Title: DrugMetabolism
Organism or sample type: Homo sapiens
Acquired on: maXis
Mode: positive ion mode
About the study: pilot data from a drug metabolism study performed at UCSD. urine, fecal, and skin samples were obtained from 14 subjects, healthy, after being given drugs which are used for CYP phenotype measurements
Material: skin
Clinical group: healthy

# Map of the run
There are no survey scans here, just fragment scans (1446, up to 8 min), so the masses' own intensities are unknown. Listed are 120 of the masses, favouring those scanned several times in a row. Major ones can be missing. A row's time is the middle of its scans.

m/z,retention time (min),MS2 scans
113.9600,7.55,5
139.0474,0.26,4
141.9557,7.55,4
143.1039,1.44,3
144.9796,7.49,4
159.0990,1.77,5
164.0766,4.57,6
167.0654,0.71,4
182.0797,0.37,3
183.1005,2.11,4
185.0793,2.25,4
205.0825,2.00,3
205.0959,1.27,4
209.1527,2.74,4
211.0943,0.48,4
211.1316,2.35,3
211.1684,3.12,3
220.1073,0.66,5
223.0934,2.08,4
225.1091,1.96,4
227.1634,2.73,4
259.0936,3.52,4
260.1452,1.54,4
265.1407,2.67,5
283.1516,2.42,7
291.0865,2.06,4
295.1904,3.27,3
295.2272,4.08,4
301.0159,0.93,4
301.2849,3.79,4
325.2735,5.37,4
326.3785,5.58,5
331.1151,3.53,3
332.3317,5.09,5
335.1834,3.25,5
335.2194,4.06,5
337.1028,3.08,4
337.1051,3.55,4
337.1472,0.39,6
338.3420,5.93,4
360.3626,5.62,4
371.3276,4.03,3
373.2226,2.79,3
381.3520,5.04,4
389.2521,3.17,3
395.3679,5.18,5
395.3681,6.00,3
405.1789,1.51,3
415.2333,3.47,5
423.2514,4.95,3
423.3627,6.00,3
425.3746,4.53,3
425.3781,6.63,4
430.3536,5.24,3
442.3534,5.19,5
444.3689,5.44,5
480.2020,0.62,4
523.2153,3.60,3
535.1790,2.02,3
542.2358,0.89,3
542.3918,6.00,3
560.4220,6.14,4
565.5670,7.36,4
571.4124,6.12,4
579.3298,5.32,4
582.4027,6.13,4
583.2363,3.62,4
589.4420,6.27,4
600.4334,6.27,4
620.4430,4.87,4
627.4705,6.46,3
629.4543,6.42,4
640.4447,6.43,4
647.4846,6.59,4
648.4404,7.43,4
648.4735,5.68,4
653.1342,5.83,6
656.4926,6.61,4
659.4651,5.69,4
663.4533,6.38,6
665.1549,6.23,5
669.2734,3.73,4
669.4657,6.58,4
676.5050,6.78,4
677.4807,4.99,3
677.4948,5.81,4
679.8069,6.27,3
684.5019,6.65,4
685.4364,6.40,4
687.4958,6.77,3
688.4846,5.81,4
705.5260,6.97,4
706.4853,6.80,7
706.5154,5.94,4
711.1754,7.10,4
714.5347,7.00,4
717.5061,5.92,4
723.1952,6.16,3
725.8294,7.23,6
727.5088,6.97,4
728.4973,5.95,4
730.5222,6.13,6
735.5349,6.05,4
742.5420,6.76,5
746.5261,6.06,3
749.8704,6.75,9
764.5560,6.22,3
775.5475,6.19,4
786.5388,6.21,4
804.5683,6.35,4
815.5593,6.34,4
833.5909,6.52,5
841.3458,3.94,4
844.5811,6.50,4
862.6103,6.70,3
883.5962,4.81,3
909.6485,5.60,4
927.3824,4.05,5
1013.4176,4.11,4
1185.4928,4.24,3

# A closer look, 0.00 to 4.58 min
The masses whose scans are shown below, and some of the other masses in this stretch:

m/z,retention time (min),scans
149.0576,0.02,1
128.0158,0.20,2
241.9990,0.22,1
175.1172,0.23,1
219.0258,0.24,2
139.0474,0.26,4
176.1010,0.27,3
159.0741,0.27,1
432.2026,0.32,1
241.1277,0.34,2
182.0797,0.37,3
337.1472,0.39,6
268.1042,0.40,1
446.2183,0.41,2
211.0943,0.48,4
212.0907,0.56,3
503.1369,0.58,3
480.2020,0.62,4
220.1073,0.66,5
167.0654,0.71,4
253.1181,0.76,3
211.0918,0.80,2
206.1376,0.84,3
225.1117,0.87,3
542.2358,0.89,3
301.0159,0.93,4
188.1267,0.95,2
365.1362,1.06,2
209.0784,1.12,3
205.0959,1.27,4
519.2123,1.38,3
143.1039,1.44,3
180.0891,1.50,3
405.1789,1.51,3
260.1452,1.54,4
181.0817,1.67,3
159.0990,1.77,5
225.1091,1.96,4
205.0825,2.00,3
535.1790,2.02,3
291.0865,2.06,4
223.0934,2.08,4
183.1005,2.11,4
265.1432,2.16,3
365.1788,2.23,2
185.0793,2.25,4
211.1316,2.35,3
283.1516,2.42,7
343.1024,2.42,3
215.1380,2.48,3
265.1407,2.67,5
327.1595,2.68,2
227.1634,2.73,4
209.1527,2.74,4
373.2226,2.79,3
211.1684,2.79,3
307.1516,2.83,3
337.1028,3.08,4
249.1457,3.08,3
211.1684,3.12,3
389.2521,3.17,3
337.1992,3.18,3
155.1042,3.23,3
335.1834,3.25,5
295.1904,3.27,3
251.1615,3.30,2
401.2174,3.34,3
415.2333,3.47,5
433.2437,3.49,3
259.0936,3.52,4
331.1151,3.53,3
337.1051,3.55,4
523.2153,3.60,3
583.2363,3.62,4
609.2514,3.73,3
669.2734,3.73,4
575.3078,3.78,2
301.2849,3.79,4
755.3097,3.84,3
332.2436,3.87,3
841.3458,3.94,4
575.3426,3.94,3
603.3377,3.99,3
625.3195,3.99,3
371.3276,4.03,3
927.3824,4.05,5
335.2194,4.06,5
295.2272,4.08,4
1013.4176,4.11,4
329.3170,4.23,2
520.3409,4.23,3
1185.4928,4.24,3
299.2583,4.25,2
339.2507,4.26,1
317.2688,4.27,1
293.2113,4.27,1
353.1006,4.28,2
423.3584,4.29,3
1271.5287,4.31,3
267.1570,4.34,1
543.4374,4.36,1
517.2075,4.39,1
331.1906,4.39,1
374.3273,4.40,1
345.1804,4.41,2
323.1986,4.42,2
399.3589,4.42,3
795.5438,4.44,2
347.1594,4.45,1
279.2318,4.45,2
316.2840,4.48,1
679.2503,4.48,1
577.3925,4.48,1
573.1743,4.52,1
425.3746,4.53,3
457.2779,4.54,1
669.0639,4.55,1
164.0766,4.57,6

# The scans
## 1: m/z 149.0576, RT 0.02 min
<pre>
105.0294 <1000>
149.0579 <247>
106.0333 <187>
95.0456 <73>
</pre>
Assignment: C7H10NaO2+; most likely C7H10O2 as [M+Na]+. No structure assigned. A better scan would help confirm this. Confidence 0.71.
Peak assignments: m/z 95.0456 C4H8NaO+ loss of C3H2O; m/z 105.0294 C5H6NaO+ loss of C2H4O; m/z 149.0579 precursor

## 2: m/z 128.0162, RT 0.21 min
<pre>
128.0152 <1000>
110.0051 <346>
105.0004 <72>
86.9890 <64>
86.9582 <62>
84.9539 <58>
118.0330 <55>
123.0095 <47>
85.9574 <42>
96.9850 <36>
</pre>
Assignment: [M+H]+ of C5H5NOS; best candidate, uncertain: Pyrithione, On1ccccc1=S. A better scan would help confirm this. Confidence 0.62.
Peak assignments: m/z 86.9890 C3H3OS+ loss of C2H3N; m/z 110.0051 C5H4NS+ loss of H2O; m/z 128.0152 precursor
Chance of each structure for C5H5NOS [M+H]+: 62% Pyrithione, On1ccccc1=S; 38% none of these

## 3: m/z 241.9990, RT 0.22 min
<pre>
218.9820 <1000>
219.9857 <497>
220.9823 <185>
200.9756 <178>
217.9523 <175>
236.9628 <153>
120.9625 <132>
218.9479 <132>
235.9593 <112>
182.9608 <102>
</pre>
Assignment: Likely inorganic or metal-containing ion. Confidence 0.80.

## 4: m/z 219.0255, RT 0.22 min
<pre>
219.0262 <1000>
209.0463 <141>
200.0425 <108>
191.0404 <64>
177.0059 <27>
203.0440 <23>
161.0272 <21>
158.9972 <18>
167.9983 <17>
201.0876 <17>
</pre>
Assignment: No annotation.

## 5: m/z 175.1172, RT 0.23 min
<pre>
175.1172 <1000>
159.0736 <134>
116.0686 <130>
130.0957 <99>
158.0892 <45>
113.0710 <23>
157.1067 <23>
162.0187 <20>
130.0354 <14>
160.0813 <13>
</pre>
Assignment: The ion is C6H15N4O2+. Confidence 0.98. Class: Carboxylic acids and derivatives.
Peak assignments: m/z 113.0710 C5H9N2O+ loss of CH6N2O; m/z 130.0957 C5H12N3O+ loss of CH3NO; m/z 157.1067 C6H13N4O+ loss of H2O; m/z 175.1172 precursor

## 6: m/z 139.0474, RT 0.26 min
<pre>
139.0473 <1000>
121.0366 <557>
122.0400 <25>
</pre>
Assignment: Best ion formula, uncertain: C4H8N2NaO2+. Confidence 0.60.
Peak assignments: m/z 121.0366 C4H6N2NaO+ loss of H2O; m/z 139.0473 precursor

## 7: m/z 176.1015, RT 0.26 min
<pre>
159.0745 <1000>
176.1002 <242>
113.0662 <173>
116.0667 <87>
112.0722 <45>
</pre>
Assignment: C6H13N3O3, seen as [M+H]+. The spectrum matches Citrulline, C(N)(CCCNC(N)=O)C(=O)O (MSI level 2).
Peak assignments: m/z 159.0745 C6H11N2O3+ loss of NH3; m/z 176.1002 precursor

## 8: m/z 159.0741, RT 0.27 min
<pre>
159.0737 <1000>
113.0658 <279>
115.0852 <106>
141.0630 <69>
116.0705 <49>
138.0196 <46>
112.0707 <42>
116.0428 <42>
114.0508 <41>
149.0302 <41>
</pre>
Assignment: Comes out with scan 7, and together they fit one molecule, C6H13N3O3, as [M+H]+ there and [M+H-NH3]+ here. Going by this scan only: Losses from the precursor: H2O to 141.0630. By mass alone: 115.0852 C5H11N2O+.

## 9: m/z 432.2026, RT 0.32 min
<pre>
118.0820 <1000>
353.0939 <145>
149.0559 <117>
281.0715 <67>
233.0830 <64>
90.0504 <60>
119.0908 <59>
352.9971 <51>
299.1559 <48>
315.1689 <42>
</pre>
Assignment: Best ion formula, uncertain: C23H30NO7+. A better scan would help confirm this. Much of the strong signal is not assigned to this ion.

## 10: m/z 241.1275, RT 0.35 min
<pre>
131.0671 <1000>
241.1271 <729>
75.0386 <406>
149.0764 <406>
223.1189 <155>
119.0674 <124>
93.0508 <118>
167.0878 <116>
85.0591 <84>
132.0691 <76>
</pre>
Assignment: Best ion formula, uncertain: C9H21O7+. Much of the strong signal is not assigned to this ion.

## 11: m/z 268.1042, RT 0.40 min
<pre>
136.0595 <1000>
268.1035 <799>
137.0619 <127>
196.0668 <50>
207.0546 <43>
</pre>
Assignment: C10H14N5O4+; most likely C10H13N5O4 as [M+H]+. No structure assigned. A better scan would help confirm this. Confidence 0.85.
Chance of each structure for C10H13N5O4 [M+H]+: 14% Adenosine, Nc1ncnc2c1ncn2C1OC(CO)C(O)C1O; 3% 2-(hydroxymethyl)-5-(2-imino-1H-purin-9-yl)oxolane-3,4-diol, N=c1nc2c(c[nH]1)ncn2C1OC(CO)C(O)C1O; 83% none of these

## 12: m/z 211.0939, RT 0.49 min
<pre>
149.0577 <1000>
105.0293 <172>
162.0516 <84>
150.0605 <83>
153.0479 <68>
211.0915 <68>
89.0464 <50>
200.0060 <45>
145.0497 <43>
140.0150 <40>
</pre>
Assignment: Best ion formula, uncertain: C9H16NaO4+. Confidence 0.68.
Peak assignments: m/z 105.0293 C5H6NaO+; m/z 145.0497 C6H9O4+ loss of C3H7Na; m/z 211.0915 precursor
Chance of each structure for C9H16O4 [M+Na]+: 12% CCOC(=O)CC1(C)OCC(C)O1; 88% none of these

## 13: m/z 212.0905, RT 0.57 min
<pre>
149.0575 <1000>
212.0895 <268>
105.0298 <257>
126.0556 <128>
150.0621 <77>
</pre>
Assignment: C10H14NO4+; most likely C10H10O4 as [M+NH4]+. No structure assigned. Confidence 0.76.
Peak assignments: m/z 149.0575 C9H9O2+ loss of CH5NO2; m/z 212.0895 precursor
Chance of each structure for C10H10O4 [M+NH4]+: 19% 2-formyloxyethyl benzoate, O=COCCOC(=O)c1ccccc1 (in silico); 81% none of these

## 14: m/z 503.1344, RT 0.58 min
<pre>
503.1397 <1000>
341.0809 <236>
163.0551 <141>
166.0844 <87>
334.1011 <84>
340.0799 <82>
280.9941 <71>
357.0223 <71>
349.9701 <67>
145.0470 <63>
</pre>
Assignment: Losses from the precursor: C6H10O5 to 341.0809.

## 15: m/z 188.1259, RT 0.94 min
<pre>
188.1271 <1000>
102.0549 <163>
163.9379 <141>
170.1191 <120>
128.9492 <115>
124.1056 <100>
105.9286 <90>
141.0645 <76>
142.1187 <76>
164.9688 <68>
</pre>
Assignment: Losses from the precursor: CH2O2 to 142.1187.

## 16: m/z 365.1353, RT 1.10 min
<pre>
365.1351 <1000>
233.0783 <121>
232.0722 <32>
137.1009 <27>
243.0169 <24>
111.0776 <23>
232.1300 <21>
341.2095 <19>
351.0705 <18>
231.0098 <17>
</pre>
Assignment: Best ion formula, uncertain: C20H22NaO5+. This ion alone may not settle the call.

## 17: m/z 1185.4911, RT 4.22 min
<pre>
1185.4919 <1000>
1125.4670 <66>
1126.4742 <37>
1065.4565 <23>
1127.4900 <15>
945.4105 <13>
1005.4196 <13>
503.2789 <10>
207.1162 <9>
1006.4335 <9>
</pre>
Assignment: Losses from the precursor: C2H4O2 to 1125.4670, C6H12O6 to 1005.4196.

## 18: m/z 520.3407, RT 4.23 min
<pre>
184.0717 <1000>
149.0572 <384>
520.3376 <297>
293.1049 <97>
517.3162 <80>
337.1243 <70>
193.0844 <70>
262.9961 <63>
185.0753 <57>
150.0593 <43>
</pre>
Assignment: Probably LPC 18:2, C26H50NO7P, as [M+H]+. Confidence 0.75.
Peak assignments: m/z 184.0717 C5H15NO4P+; m/z 193.0844 C11H13O3+

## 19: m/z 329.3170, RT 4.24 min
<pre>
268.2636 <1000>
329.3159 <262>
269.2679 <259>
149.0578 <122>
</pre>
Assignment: [M+H]+ of C19H40N2O2; probably N,N-dimethyl-3-(tetradecanoylamino)propan-1-amine oxide, CCCCCCCCCCCCCC(=O)NCCC[N+](C)(C)[O-] or a near isomer. Confidence 0.72.
Peak assignments: m/z 268.2636 C17H34NO+ loss of C2H7NO; m/z 329.3159 precursor

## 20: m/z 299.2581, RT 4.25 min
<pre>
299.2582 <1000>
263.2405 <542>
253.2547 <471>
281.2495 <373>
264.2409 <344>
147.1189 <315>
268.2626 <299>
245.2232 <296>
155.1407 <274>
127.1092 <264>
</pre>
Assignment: Best ion formula, uncertain: C18H35O3+. Much of the strong signal is not assigned to this ion.

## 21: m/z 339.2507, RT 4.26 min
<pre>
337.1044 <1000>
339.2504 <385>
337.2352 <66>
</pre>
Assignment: Best ion formula, uncertain: C18H36NaO4+. Much of the strong signal is not assigned to this ion.

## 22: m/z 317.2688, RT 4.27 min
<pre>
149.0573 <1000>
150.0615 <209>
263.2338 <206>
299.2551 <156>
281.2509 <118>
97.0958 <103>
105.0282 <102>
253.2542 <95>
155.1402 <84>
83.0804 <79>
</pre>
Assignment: Best ion formula, uncertain: C18H37O4+. A better scan would help confirm this. Much of the strong signal is not assigned to this ion.

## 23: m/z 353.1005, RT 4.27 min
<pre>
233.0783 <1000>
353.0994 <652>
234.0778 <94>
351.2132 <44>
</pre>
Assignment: C18H18NaO6+; most likely C18H18O6 as [M+Na]+. No structure assigned. Confidence 0.90.
Chance of each structure for C18H18O6 [M+Na]+: 22% O=C(OCCOCCOC(=O)c1ccccc1O)c1ccccc1 (in silico); 78% none of these

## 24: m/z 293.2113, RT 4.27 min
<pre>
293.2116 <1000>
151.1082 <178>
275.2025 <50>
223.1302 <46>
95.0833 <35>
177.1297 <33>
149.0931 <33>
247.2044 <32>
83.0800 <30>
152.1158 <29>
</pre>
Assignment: Best ion formula, uncertain: C18H29O3+.

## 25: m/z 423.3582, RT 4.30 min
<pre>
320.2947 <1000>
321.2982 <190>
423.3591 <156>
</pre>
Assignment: Tentatively CCCCCC=CCC=CCCCCCCCC(=O)NCCC[N+](C)(C)CC(=O)[O-] or a related isomer (C25H46N2O3, [M+H]+). Confidence 0.55.
Peak assignments: m/z 320.2947 C21H38NO+; m/z 423.3591 precursor

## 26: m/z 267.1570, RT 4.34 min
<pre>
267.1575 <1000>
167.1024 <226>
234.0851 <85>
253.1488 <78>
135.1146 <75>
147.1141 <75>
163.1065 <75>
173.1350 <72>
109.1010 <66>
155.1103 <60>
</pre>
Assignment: [M+Na]+ of C13H24O4, probably Diethyl azelate, CCOC(=O)CCCCCCCC(=O)OCC. This ion alone may not settle the call. Confidence 0.77.
Peak assignments: m/z 109.1010 C8H13+; m/z 167.1024 C8H16NaO2+; m/z 267.1575 precursor

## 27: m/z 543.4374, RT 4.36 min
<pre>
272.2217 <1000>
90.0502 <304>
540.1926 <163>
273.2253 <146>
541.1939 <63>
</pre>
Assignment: Tentatively 2-(dodecanoylamino)propanoic acid, CCCCCCCCCCCC(=O)NC(C)C(=O)O or a related isomer (C15H29NO3, [2M+H]+). This ion alone may not settle the call. Confidence 0.67.
Peak assignments: m/z 272.2217 C15H30NO3+

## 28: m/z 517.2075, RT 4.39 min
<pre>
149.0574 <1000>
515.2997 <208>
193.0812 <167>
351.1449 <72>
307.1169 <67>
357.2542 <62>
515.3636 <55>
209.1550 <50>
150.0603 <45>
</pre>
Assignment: Best ion formula, uncertain: C27H33O10+. Confidence 0.67.
Peak assignments: m/z 149.0574 C9H9O2+; m/z 307.1169 C16H19O6+; m/z 351.1449 C18H23O7+
Chance of each structure for C27H32O10 [M+H]+: 17% O=C(CCCC(=O)OCCOCCOC(=O)c1ccccc1)OCCOCCOC(=O)c1ccccc1 (in silico); 83% none of these

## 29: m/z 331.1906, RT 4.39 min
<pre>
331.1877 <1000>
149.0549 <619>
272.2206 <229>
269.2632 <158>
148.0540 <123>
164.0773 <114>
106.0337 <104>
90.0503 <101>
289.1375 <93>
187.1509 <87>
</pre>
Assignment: Best ion formula, uncertain: C20H27O4+. A better scan would help confirm this. Much of the strong signal is not assigned to this ion.

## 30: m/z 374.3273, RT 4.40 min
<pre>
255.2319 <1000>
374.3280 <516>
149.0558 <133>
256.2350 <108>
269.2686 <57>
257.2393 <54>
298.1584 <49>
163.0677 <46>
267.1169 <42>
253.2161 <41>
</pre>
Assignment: Best ion formula, uncertain: C21H44NO4+. A better scan would help confirm this. Confidence 0.88.
Peak assignments: m/z 255.2319 C16H31O2+; m/z 374.3280 precursor

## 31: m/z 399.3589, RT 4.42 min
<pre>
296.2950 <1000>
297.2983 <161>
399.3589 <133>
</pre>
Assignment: [M+H]+ of C23H46N2O3; probably pendecamaine, CCCCCCCCCCCCCCCC(=O)NCCC[N+](C)(C)CC(=O)[O-] or a near isomer. Confidence 0.80.
Peak assignments: m/z 296.2950 C19H38NO+; m/z 399.3589 precursor

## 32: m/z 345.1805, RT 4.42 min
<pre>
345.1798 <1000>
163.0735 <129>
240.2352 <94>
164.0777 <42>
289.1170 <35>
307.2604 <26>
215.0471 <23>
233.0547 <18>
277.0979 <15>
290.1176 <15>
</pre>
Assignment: Best ion formula, uncertain: C19H25N2O4+.

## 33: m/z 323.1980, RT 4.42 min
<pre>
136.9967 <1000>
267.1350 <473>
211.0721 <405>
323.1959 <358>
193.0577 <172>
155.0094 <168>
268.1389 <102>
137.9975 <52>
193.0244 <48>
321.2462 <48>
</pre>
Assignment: Best ion formula, uncertain: C15H32O5P+. A better scan would help confirm this.

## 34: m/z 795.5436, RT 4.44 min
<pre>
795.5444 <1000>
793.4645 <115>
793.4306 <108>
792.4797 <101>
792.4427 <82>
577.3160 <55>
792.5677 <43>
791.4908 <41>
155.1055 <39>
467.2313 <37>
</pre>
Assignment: Best ion formula, uncertain: C39H80NaO14+. This ion alone may not settle the call.

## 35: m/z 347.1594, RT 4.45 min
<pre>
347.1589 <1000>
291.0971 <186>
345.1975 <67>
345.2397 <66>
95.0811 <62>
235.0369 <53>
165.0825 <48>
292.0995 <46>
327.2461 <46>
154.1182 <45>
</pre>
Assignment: Best ion formula, uncertain: C14H29NaO6P+. A better scan would help confirm this.

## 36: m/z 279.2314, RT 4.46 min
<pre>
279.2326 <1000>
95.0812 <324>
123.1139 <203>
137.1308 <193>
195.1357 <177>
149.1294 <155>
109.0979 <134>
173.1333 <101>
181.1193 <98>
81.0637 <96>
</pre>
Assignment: The ion is C18H31O2+.

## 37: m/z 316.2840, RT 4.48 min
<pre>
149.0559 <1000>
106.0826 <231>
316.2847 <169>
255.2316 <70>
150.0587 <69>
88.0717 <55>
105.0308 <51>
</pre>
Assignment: Best ion formula, uncertain: C18H38NO3+. A better scan would help confirm this. Much of the strong signal is not assigned to this ion.

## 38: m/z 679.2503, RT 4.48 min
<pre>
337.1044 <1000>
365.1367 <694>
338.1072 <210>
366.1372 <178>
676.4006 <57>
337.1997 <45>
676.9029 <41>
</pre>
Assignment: Tentative formulas, best first: C40H39O10+ 0.13.

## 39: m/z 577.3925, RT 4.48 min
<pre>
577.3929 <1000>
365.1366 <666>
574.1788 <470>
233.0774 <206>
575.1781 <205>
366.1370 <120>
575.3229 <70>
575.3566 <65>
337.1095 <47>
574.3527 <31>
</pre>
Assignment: Best ion formula, uncertain: C28H58NaO10+. This ion alone may not settle the call. Confidence 0.77.
Peak assignments: m/z 337.1095 C11H22NaO10+; m/z 365.1366 C13H26NaO10+; m/z 577.3929 precursor

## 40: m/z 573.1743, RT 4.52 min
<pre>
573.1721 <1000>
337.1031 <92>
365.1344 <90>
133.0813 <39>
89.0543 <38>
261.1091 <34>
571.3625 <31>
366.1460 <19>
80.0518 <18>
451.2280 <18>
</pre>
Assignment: The ion is C30H30NaO10+. This ion alone may not settle the call.

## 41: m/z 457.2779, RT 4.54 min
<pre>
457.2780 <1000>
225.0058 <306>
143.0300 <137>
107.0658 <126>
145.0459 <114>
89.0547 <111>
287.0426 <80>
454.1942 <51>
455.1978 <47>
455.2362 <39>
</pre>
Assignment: Best ion formula, uncertain: C22H42NaO8+. This ion alone may not settle the call.

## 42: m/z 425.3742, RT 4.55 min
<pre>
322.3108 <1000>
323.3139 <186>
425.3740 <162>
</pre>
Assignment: Tentatively CCCCCCCCC=CCCCCCCCC(=O)NCCC[N+](C)(C)CC(=O)[O-] or a related isomer (C25H48N2O3, [M+H]+). Confidence 0.69.
Peak assignments: m/z 322.3108 C21H40NO+; m/z 425.3740 precursor

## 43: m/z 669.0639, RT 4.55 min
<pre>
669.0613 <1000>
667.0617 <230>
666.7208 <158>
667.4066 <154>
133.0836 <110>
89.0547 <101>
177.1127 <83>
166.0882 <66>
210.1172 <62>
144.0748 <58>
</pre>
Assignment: By mass alone: 144.0748 C5H10N3O2+.

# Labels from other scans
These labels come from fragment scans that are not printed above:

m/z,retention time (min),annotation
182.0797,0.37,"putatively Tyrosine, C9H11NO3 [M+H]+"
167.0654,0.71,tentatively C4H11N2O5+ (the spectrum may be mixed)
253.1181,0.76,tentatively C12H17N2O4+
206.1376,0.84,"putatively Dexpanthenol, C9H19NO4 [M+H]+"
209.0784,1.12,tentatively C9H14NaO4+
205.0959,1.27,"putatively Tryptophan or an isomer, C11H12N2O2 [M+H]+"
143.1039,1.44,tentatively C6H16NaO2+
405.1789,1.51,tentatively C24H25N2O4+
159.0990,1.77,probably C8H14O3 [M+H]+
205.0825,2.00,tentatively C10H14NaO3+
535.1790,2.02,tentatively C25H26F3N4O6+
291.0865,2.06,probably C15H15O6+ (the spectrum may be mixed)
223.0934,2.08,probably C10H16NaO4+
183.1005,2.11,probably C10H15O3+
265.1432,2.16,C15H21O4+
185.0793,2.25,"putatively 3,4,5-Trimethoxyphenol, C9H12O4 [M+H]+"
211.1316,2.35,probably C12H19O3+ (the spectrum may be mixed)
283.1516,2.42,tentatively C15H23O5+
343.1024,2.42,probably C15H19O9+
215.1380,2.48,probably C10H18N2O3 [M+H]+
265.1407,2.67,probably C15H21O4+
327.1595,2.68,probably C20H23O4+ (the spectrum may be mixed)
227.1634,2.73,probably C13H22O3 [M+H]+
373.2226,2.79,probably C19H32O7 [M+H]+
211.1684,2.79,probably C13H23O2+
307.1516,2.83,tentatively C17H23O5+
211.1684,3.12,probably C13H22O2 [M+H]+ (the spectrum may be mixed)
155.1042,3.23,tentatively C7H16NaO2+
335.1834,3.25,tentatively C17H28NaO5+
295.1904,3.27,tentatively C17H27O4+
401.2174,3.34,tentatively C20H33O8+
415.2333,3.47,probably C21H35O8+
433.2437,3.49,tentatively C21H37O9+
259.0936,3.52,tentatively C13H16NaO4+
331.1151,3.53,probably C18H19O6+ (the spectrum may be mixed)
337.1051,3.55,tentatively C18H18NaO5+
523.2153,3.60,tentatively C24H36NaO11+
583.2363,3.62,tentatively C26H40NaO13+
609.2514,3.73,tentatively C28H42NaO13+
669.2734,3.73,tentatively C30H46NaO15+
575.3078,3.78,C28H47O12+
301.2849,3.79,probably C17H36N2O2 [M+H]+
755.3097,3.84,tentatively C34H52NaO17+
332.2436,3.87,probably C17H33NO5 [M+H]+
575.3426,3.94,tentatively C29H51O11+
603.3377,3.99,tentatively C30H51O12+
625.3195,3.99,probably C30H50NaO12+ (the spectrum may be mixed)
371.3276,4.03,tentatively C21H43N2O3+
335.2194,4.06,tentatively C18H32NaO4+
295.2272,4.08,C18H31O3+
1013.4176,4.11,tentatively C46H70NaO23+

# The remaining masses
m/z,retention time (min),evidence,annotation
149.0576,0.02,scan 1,probably C7H10O2 [M+Na]+
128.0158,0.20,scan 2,"tentatively Pyrithione, C5H5NOS [M+H]+"
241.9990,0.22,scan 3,probably an inorganic or metal-containing ion
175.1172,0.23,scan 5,C6H15N4O2+
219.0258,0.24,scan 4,not assigned
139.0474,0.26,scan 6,tentatively C4H8N2NaO2+
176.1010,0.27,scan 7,"putatively Citrulline, C6H13N3O3 [M+H]+"
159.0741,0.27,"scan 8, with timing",probably [M+H-NH3]+ of the molecule that gives 176.1010 (putatively Citrulline)
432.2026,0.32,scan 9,tentatively C23H30NO7+ (the spectrum may be mixed)
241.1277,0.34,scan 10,tentatively C9H21O7+ (the spectrum may be mixed)
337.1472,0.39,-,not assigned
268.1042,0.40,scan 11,probably C10H13N5O4 [M+H]+
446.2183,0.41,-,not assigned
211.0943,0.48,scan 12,tentatively C9H16NaO4+
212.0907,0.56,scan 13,probably C10H10O4 [M+NH4]+
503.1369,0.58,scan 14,not assigned
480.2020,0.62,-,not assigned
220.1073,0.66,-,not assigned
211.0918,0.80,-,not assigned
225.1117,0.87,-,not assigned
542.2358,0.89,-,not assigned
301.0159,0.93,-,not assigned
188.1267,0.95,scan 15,not assigned
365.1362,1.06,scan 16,tentatively C20H22NaO5+
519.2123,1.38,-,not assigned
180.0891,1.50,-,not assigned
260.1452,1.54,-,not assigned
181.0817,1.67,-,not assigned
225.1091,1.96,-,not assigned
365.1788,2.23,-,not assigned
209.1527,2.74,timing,probably [M+H-H2O]+ of the molecule that gives 227.1634 (C13H22O3)
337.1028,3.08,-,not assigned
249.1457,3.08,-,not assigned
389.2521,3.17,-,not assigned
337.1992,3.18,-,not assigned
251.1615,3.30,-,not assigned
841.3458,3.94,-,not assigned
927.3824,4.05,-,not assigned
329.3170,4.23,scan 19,"likely N,N-dimethyl-3-(tetradecanoylamino)propan-1-amine oxide or an isomer, C19H40N2O2 [M+H]+, usually a lab contaminant"
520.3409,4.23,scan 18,"likely LPC 18:2, C26H50NO7P [M+H]+"
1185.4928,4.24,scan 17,not assigned
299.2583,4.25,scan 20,tentatively C18H35O3+ (the spectrum may be mixed)
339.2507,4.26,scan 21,tentatively C18H36NaO4+ (the spectrum may be mixed)
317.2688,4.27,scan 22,tentatively C18H37O4+ (the spectrum may be mixed)
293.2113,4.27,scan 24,tentatively C18H29O3+
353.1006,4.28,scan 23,probably C18H18O6 [M+Na]+
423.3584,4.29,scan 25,"tentatively CCCCCC=CCC=CCCCCCCCC(=O)NCCC[N+](C)(C)CC(=O)[O-] or an isomer, C25H46N2O3 [M+H]+"
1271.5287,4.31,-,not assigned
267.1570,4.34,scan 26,"likely Diethyl azelate, C13H24O4 [M+Na]+, usually a lab contaminant"
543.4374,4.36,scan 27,"tentatively 2-(dodecanoylamino)propanoic acid or an isomer, C15H29NO3 [2M+H]+"
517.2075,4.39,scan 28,tentatively C27H33O10+
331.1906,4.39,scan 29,tentatively C20H27O4+ (the spectrum may be mixed)
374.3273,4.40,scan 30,tentatively C21H44NO4+
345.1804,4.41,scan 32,tentatively C19H25N2O4+
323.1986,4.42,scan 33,tentatively C15H32O5P+
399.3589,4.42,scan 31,"likely pendecamaine or an isomer, C23H46N2O3 [M+H]+, usually a lab contaminant"
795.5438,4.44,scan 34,tentatively C39H80NaO14+
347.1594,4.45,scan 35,tentatively C14H29NaO6P+
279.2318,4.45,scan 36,probably C18H31O2+
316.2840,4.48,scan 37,tentatively C18H38NO3+ (the spectrum may be mixed)
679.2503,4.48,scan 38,not assigned
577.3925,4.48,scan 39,tentatively C28H58NaO10+
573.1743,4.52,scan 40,probably C30H30NaO10+
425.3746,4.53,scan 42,"tentatively CCCCCCCCC=CCCCCCCCC(=O)NCCC[N+](C)(C)CC(=O)[O-] or an isomer, C25H48N2O3 [M+H]+, usually a lab contaminant"
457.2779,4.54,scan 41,tentatively C22H42NaO8+
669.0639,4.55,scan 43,not assigned
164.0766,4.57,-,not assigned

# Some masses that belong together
- At 0.27 min, 2 masses probably come from one molecule, putatively Citrulline (C6H13N3O3): 176.1010 [M+H]+ and 159.0741 [M+H-NH3]+.
- At 2.73 min, 2 masses probably come from one molecule, C13H22O3: 227.1634 [M+H]+ and 209.1527 [M+H-H2O]+.